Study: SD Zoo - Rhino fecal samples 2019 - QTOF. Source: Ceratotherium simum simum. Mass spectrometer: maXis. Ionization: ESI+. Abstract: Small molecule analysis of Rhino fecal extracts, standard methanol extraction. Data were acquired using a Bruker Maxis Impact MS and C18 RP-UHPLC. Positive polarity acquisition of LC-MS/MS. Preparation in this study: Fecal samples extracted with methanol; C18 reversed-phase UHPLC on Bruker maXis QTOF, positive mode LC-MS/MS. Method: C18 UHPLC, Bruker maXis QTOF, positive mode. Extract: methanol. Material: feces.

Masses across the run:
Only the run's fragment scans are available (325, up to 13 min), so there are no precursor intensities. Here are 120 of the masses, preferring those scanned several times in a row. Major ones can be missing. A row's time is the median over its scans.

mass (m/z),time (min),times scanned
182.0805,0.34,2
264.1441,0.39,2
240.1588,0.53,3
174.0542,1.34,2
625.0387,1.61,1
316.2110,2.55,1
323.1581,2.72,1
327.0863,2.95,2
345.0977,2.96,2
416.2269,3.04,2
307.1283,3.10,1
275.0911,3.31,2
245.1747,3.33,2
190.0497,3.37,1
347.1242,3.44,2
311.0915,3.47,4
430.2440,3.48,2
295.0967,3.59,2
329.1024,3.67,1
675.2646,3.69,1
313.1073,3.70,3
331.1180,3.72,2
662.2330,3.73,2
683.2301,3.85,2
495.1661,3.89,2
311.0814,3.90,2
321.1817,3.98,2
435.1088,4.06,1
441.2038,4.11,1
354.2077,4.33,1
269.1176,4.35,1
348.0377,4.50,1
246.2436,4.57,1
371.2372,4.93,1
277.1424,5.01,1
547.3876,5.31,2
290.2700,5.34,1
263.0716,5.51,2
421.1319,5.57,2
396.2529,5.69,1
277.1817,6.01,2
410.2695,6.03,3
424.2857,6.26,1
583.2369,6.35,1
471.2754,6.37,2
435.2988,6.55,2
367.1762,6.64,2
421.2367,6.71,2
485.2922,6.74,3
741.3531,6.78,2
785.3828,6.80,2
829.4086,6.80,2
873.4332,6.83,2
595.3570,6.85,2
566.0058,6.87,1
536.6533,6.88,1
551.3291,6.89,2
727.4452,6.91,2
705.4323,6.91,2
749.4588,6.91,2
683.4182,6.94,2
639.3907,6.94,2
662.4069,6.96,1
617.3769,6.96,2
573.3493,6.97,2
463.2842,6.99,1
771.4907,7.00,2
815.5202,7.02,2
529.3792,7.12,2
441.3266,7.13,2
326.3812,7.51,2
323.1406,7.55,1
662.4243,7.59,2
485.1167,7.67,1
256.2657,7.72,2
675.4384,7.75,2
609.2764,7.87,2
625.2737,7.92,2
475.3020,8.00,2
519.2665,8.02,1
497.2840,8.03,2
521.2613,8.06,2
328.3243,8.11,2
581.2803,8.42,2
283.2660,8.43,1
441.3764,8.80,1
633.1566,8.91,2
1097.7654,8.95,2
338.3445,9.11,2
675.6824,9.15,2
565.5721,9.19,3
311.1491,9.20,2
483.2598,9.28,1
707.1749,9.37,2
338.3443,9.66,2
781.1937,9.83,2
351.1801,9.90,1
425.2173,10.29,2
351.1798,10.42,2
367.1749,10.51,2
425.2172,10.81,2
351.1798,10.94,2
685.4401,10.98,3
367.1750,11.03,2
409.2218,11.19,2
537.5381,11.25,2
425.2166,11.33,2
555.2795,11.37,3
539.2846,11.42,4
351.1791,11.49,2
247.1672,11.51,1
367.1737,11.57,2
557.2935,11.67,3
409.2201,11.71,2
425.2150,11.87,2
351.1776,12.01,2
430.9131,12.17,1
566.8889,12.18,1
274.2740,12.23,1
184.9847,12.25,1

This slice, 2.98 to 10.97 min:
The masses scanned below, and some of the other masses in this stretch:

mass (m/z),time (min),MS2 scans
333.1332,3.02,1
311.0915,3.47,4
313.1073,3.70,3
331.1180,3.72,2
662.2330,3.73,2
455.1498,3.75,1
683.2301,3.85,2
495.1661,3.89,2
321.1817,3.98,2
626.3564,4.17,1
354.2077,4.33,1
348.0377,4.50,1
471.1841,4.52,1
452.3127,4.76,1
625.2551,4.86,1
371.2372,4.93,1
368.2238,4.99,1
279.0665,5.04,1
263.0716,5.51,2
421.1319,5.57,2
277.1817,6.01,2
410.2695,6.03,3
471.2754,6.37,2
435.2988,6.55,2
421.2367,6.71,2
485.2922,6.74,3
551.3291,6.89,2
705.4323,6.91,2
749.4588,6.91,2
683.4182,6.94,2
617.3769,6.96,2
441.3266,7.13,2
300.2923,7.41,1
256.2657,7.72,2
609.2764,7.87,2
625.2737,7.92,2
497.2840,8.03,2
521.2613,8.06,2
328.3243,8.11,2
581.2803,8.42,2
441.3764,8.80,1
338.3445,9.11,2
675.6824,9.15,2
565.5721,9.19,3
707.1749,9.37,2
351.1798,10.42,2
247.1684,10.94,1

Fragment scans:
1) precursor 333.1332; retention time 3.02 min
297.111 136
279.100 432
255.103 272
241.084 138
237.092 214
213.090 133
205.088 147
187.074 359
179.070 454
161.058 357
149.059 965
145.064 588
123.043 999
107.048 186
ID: Ion formula probably C18H21O6+. Confidence 0.85.
Peak formulas, by exact mass: 297.111: C18H17O4+ | 279.100: C18H15O3+ | 255.103: C16H15O3+ | 241.084: C15H13O3+ | 237.092: C16H13O2+ | 213.090: C14H13O2+ | 205.088: C12H13O3+ | 187.074: C12H11O2+ | 179.070: C10H11O3+ | 161.058: C10H9O2+ | 149.059: C9H9O2+ | 145.064: C10H9O+ | 107.048: C7H7O+

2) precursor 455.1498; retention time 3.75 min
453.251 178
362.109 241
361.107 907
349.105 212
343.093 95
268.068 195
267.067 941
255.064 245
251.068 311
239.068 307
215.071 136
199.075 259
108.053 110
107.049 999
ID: C28H23O6+; most likely C28H22O6 as [M+H]+. No structure assigned. Confidence 0.97.
Peak formulas, by exact mass: 361.107: C22H17O5+ | 349.105: C21H17O5+ | 343.093: C22H15O4+ | 267.067: C16H11O4+ | 255.064: C15H11O4+ | 251.068: C16H11O3+ | 239.068: C15H11O3+ | 215.071: C13H11O3+ | 199.075: C13H11O2+ | 107.049: C7H7O+
Possible structures for C28H22O6 [M+H]+ (probability): 0.12 Ampelopsin F, Oc1ccc(C2c3c(O)cc(O)cc3C3c4c(O)cc(O)cc4C2C3c2ccc(O)cc2)cc1 | 0.07 Oc1ccc(CC2=C(c3cc(O)cc(O)c3)C(c3ccc(O)cc3)c3c(O)cc(O)cc32)cc1 | 0.04 Pallidol, Oc1ccc(C2c3c(O)cc(O)cc3C3C(c4ccc(O)cc4)c4c(O)cc(O)cc4C23)cc1 | 0.03 Ampelopsin D, Oc1ccc(C=C2c3cc(O)cc(O)c3C(c3cc(O)cc(O)c3)C2c2ccc(O)cc2)cc1 | 0.74 not listed

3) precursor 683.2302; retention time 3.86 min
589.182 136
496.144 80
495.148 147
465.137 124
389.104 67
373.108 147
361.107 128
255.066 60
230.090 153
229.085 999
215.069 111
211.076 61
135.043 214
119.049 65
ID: C42H35O9+; most likely C42H34O9 as [M+H]+. No structure assigned. Confidence 0.88.
Peak formulas, by exact mass: 589.182: C36H29O8+ | 495.148: C30H23O7+ | 465.137: C29H21O6+ | 389.104: C23H17O6+ | 373.108: C23H17O5+ | 361.107: C22H17O5+ | 255.066: C15H11O4+ | 229.085: C14H13O3+ | 215.069: C13H11O3+ | 211.076: C14H11O2+ | 135.043: C8H7O2+ | 119.049: C8H7O+
Possible structures for C42H34O9 [M+H]+ (probability): 0.08 OC1=CC(C2C(c3ccc(O)cc3)c3c(O)cc4c5c3C2C(c2ccc(O)cc2)c2c(O)cc(O)cc2C5C(c2ccc(O)cc2)O4)CC(O)=C1 | 0.06 Oc1ccc(CC2c3c4c(cc(O)c3C(c3ccc(O)cc3)C2c2cc(O)cc(O)c2)OC(c2ccc(O)cc2)C4c2cc(O)cc(O)c2)cc1 (in silico) | 0.04 OC1=CC2C(C(O)=C1)C(c1ccc(O)cc1)C1c3c(c(O)cc4c3C2C(c2ccc(O)cc2)O4)C(c2ccc(O)cc2O)C1c1ccc(O)cc1 | 0.82 not listed

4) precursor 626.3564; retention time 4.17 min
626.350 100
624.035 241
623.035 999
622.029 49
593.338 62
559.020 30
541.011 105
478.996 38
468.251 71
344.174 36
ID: Ion formula probably C34H49N4O7+. The selected precursor is its M+1 isotope peak.

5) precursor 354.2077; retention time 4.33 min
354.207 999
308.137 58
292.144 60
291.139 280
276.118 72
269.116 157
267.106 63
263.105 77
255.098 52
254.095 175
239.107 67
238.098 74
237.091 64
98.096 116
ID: Ion formula probably C22H28NO3+. This scan alone may not settle the call. Confidence 0.83.
Peak formulas, by exact mass: 354.207: precursor | 291.139: C20H19O2+ | 269.116: C17H17O3+ | 239.107: C16H15O2+ | 237.091: C16H13O2+ | 98.096: C6H12N+

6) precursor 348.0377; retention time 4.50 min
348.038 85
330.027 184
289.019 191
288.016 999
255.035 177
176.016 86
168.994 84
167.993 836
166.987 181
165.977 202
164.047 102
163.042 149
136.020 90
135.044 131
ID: C16H14NO4S2+; most likely C16H13NO4S2 as [M+H]+. No structure assigned. Confidence 0.88. Class: Benzothiazoles.
Peak formulas, by exact mass: 348.038: precursor | 330.027: C16H12NO3S2+ | 288.016: C14H10NO2S2+ | 176.016: C9H6NOS+ | 167.993: C7H6NS2+ | 165.977: C7H4NS2+ | 136.020: C7H6NS+ | 135.044: C8H7O2+

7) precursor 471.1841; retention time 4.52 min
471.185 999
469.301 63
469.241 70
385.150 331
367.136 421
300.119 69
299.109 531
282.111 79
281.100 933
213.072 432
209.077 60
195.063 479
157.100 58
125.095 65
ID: Likely CC(O)CC(=O)OC(C)CC(=O)OC(C)CC(=O)OC(C)CC(=O)OC(C)CC(=O)O (C20H32O11, [M+Na]+). Confidence 0.76. Class: Carboxylic acids and derivatives.
Peak formulas, by exact mass: 471.185: precursor | 213.072: C8H14NaO5+ | 209.077: C9H14NaO4+
Possible structures for C20H32O11 [M+Na]+ (probability): 0.76 CC(O)CC(=O)OC(C)CC(=O)OC(C)CC(=O)OC(C)CC(=O)OC(C)CC(=O)O | 0.24 not listed

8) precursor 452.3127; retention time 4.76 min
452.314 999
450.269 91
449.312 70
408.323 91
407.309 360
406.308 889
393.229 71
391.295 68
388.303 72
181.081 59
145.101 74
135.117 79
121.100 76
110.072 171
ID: C24H42N3O5+; most likely C24H41N3O5 as [M+H]+. No structure assigned. This scan alone may not settle the call. Confidence 0.72.
Peak formulas, by exact mass: 452.314: precursor | 408.323: C23H42N3O3+ | 406.308: C23H40N3O3+ | 391.295: C23H39N2O3+ | 181.081: C5H13N2O5+ | 145.101: C11H13+ | 135.117: C10H15+ | 121.100: C9H13+ | 110.072: C5H8N3+
Possible structures for C24H41N3O5 [M+H]+ (probability): 0.13 O=C(O)CCCCCCCCCCCCCCCCC(=O)NC(Cc1cnc[nH]1)C(=O)O (in silico) | 0.87 not listed

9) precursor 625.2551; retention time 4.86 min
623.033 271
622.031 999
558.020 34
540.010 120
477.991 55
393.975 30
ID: Ion formula probably C36H37N2O8+. Much of the strong signal is not assigned to this ion.

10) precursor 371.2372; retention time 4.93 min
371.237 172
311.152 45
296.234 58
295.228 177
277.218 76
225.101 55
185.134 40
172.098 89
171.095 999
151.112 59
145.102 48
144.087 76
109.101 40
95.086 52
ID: Ion formula probably C18H36NaO6+. This scan alone may not settle the call. Much of the strong signal is not assigned to this ion.

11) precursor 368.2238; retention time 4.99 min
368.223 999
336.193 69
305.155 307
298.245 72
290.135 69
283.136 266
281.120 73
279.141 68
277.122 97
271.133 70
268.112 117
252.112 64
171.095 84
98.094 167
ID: Ion formula probably C23H30NO3+. This scan alone may not settle the call. Confidence 0.73.
Peak formulas, by exact mass: 368.223: precursor | 336.193: C22H26NO2+ | 305.155: C21H21O2+ | 281.120: C18H17O3+ | 271.133: C17H19O3+ | 98.094: C6H12N+

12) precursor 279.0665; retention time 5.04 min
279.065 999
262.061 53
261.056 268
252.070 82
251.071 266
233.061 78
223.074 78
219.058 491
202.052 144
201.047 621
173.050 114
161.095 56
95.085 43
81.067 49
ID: Ion formula probably C17H11O4+. This scan alone may not settle the call.

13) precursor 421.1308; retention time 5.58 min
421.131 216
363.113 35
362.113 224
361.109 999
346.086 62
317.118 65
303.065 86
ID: C24H21O7+; most likely C24H20O7 as [M+H]+. No structure assigned. Confidence 0.72.
Peak formulas, by exact mass: 421.131: precursor | 361.109: C22H17O5+ | 317.118: C21H17O3+ | 303.065: C19H11O4+
Possible structures for C24H20O7 [M+H]+ (probability): 0.13 COc1cc2c(c3oc(-c4ccccc4)cc(=O)c13)C(=CC(C)(C)OC(C)=O)C(=O)O2 | 0.06 Glabratephrin, CC(=O)OC1C(C)(C)OC(=O)C12COc1ccc3c(=O)cc(-c4ccccc4)oc3c12 | 0.81 not listed

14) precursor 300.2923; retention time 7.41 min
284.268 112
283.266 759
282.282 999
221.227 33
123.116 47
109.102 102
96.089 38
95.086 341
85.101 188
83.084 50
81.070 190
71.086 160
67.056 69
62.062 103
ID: Likely Palmitoylethanolamide, CCCCCCCCCCCCCCCC(=O)NCCO or a close isomer (C18H37NO2, [M+H]+). Confidence 0.74. Class: Organonitrogen compounds.
Peak formulas, by exact mass: 282.282: C18H36NO+ | 123.116: C9H15+ | 109.102: C8H13+ | 95.086: C7H11+ | 85.101: C6H13+ | 83.084: C6H11+ | 81.070: C6H9+ | 71.086: C5H11+ | 62.062: C2H8NO+

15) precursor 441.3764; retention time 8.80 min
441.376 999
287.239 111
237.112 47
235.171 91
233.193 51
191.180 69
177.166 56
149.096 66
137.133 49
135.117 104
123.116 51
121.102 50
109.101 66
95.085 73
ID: Tentatively 11-oxo-alpha-amyrin, CC1CCC2(C)CCC3(C)C(=CC(=O)C4C5(C)CCC(O)C(C)(C)C5CCC43C)C2C1C or a related isomer (C30H48O2, [M+H]+). Confidence 0.68. Class: Prenol lipids.
Peak formulas, by exact mass: 441.376: precursor | 287.239: C20H31O+ | 235.171: C15H23O2+ | 191.180: C14H23+ | 149.096: C10H13O+ | 137.133: C10H17+ | 135.117: C10H15+ | 123.116: C9H15+ | 121.102: C9H13+ | 109.101: C8H13+ | 95.085: C7H11+
Possible structures for C30H48O2 [M+H]+ (probability): 0.11 11-oxo-alpha-amyrin, CC1CCC2(C)CCC3(C)C(=CC(=O)C4C5(C)CCC(O)C(C)(C)C5CCC43C)C2C1C | 0.07 11-oxo-beta-amyrin, CC1(C)CCC2(C)CCC3(C)C(=CC(=O)C4C5(C)CCC(O)C(C)(C)C5CCC43C)C2C1 | 0.82 not listed

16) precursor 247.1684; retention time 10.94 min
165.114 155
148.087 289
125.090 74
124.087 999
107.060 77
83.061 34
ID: Ion formula probably C12H19N6+. Confidence 0.74.
Peak formulas, by exact mass: 165.114: C8H13N4+ | 148.087: C8H10N3+ | 124.087: C6H10N3+ | 107.060: C6H7N2+

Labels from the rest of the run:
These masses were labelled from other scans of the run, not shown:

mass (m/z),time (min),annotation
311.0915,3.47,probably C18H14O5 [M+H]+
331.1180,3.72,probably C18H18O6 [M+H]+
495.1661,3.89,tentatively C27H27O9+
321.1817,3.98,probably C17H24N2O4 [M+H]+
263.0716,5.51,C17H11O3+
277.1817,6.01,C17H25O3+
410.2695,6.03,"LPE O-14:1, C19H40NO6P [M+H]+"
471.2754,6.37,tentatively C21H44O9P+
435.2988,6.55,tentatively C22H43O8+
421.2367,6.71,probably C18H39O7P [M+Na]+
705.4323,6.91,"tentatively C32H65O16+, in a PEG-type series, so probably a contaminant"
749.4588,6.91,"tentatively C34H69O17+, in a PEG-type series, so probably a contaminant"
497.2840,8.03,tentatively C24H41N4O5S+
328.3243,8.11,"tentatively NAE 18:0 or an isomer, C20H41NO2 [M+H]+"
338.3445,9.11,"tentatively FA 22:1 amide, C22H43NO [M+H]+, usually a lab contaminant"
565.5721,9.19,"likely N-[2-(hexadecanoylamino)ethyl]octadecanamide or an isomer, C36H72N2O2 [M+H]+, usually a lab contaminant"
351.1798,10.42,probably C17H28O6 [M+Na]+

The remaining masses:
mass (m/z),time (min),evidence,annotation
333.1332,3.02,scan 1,tentatively C18H21O6+
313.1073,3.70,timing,probably [M+H-H2O]+ of the molecule that gives 331.1180 (C18H18O6)
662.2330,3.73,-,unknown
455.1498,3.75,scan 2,probably C28H22O6 [M+H]+
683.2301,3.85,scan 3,probably C42H34O9 [M+H]+
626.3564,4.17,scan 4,perhaps an isotope peak of C34H49N4O7+
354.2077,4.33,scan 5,tentatively C22H28NO3+
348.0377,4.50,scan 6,probably C16H13NO4S2 [M+H]+
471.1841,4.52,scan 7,"likely CC(O)CC(=O)OC(C)CC(=O)OC(C)CC(=O)OC(C)CC(=O)OC(C)CC(=O)O, C20H32O11 [M+Na]+"
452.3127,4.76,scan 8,probably C24H41N3O5 [M+H]+
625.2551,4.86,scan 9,tentatively C36H37N2O8+ (the spectrum may be mixed)
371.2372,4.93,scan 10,tentatively C18H36NaO6+ (the spectrum may be mixed)
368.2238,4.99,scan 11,tentatively C23H30NO3+
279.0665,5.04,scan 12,tentatively C17H11O4+
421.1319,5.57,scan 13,probably C24H20O7 [M+H]+
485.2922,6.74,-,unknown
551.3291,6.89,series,"likely an ethoxylated polymer, in a series 44.026 Da apart in neutral mass"
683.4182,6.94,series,"likely an ethoxylated polymer, in a series 44.026 Da apart in neutral mass"
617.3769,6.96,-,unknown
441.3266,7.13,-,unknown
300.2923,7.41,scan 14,"likely Palmitoylethanolamide or an isomer, C18H37NO2 [M+H]+"
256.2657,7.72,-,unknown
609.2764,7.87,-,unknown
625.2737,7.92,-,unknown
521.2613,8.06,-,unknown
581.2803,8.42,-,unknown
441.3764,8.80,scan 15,"tentatively 11-oxo-alpha-amyrin or an isomer, C30H48O2 [M+H]+"
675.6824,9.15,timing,"probably [2M+H]+ of the molecule that gives 338.3445 (tentatively FA 22:1 amide), usually a lab contaminant"
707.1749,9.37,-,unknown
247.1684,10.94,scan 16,tentatively C12H19N6+

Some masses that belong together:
- At 3.72 min, 2 masses probably come from one molecule, C18H18O6: 331.1180 [M+H]+ and 313.1073 [M+H-H2O]+.
- At 9.11 min, 2 masses probably come from one molecule, tentatively FA 22:1 amide (C22H43NO), usually a lab contaminant: 338.3445 [M+H]+ and 675.6824 [2M+H]+.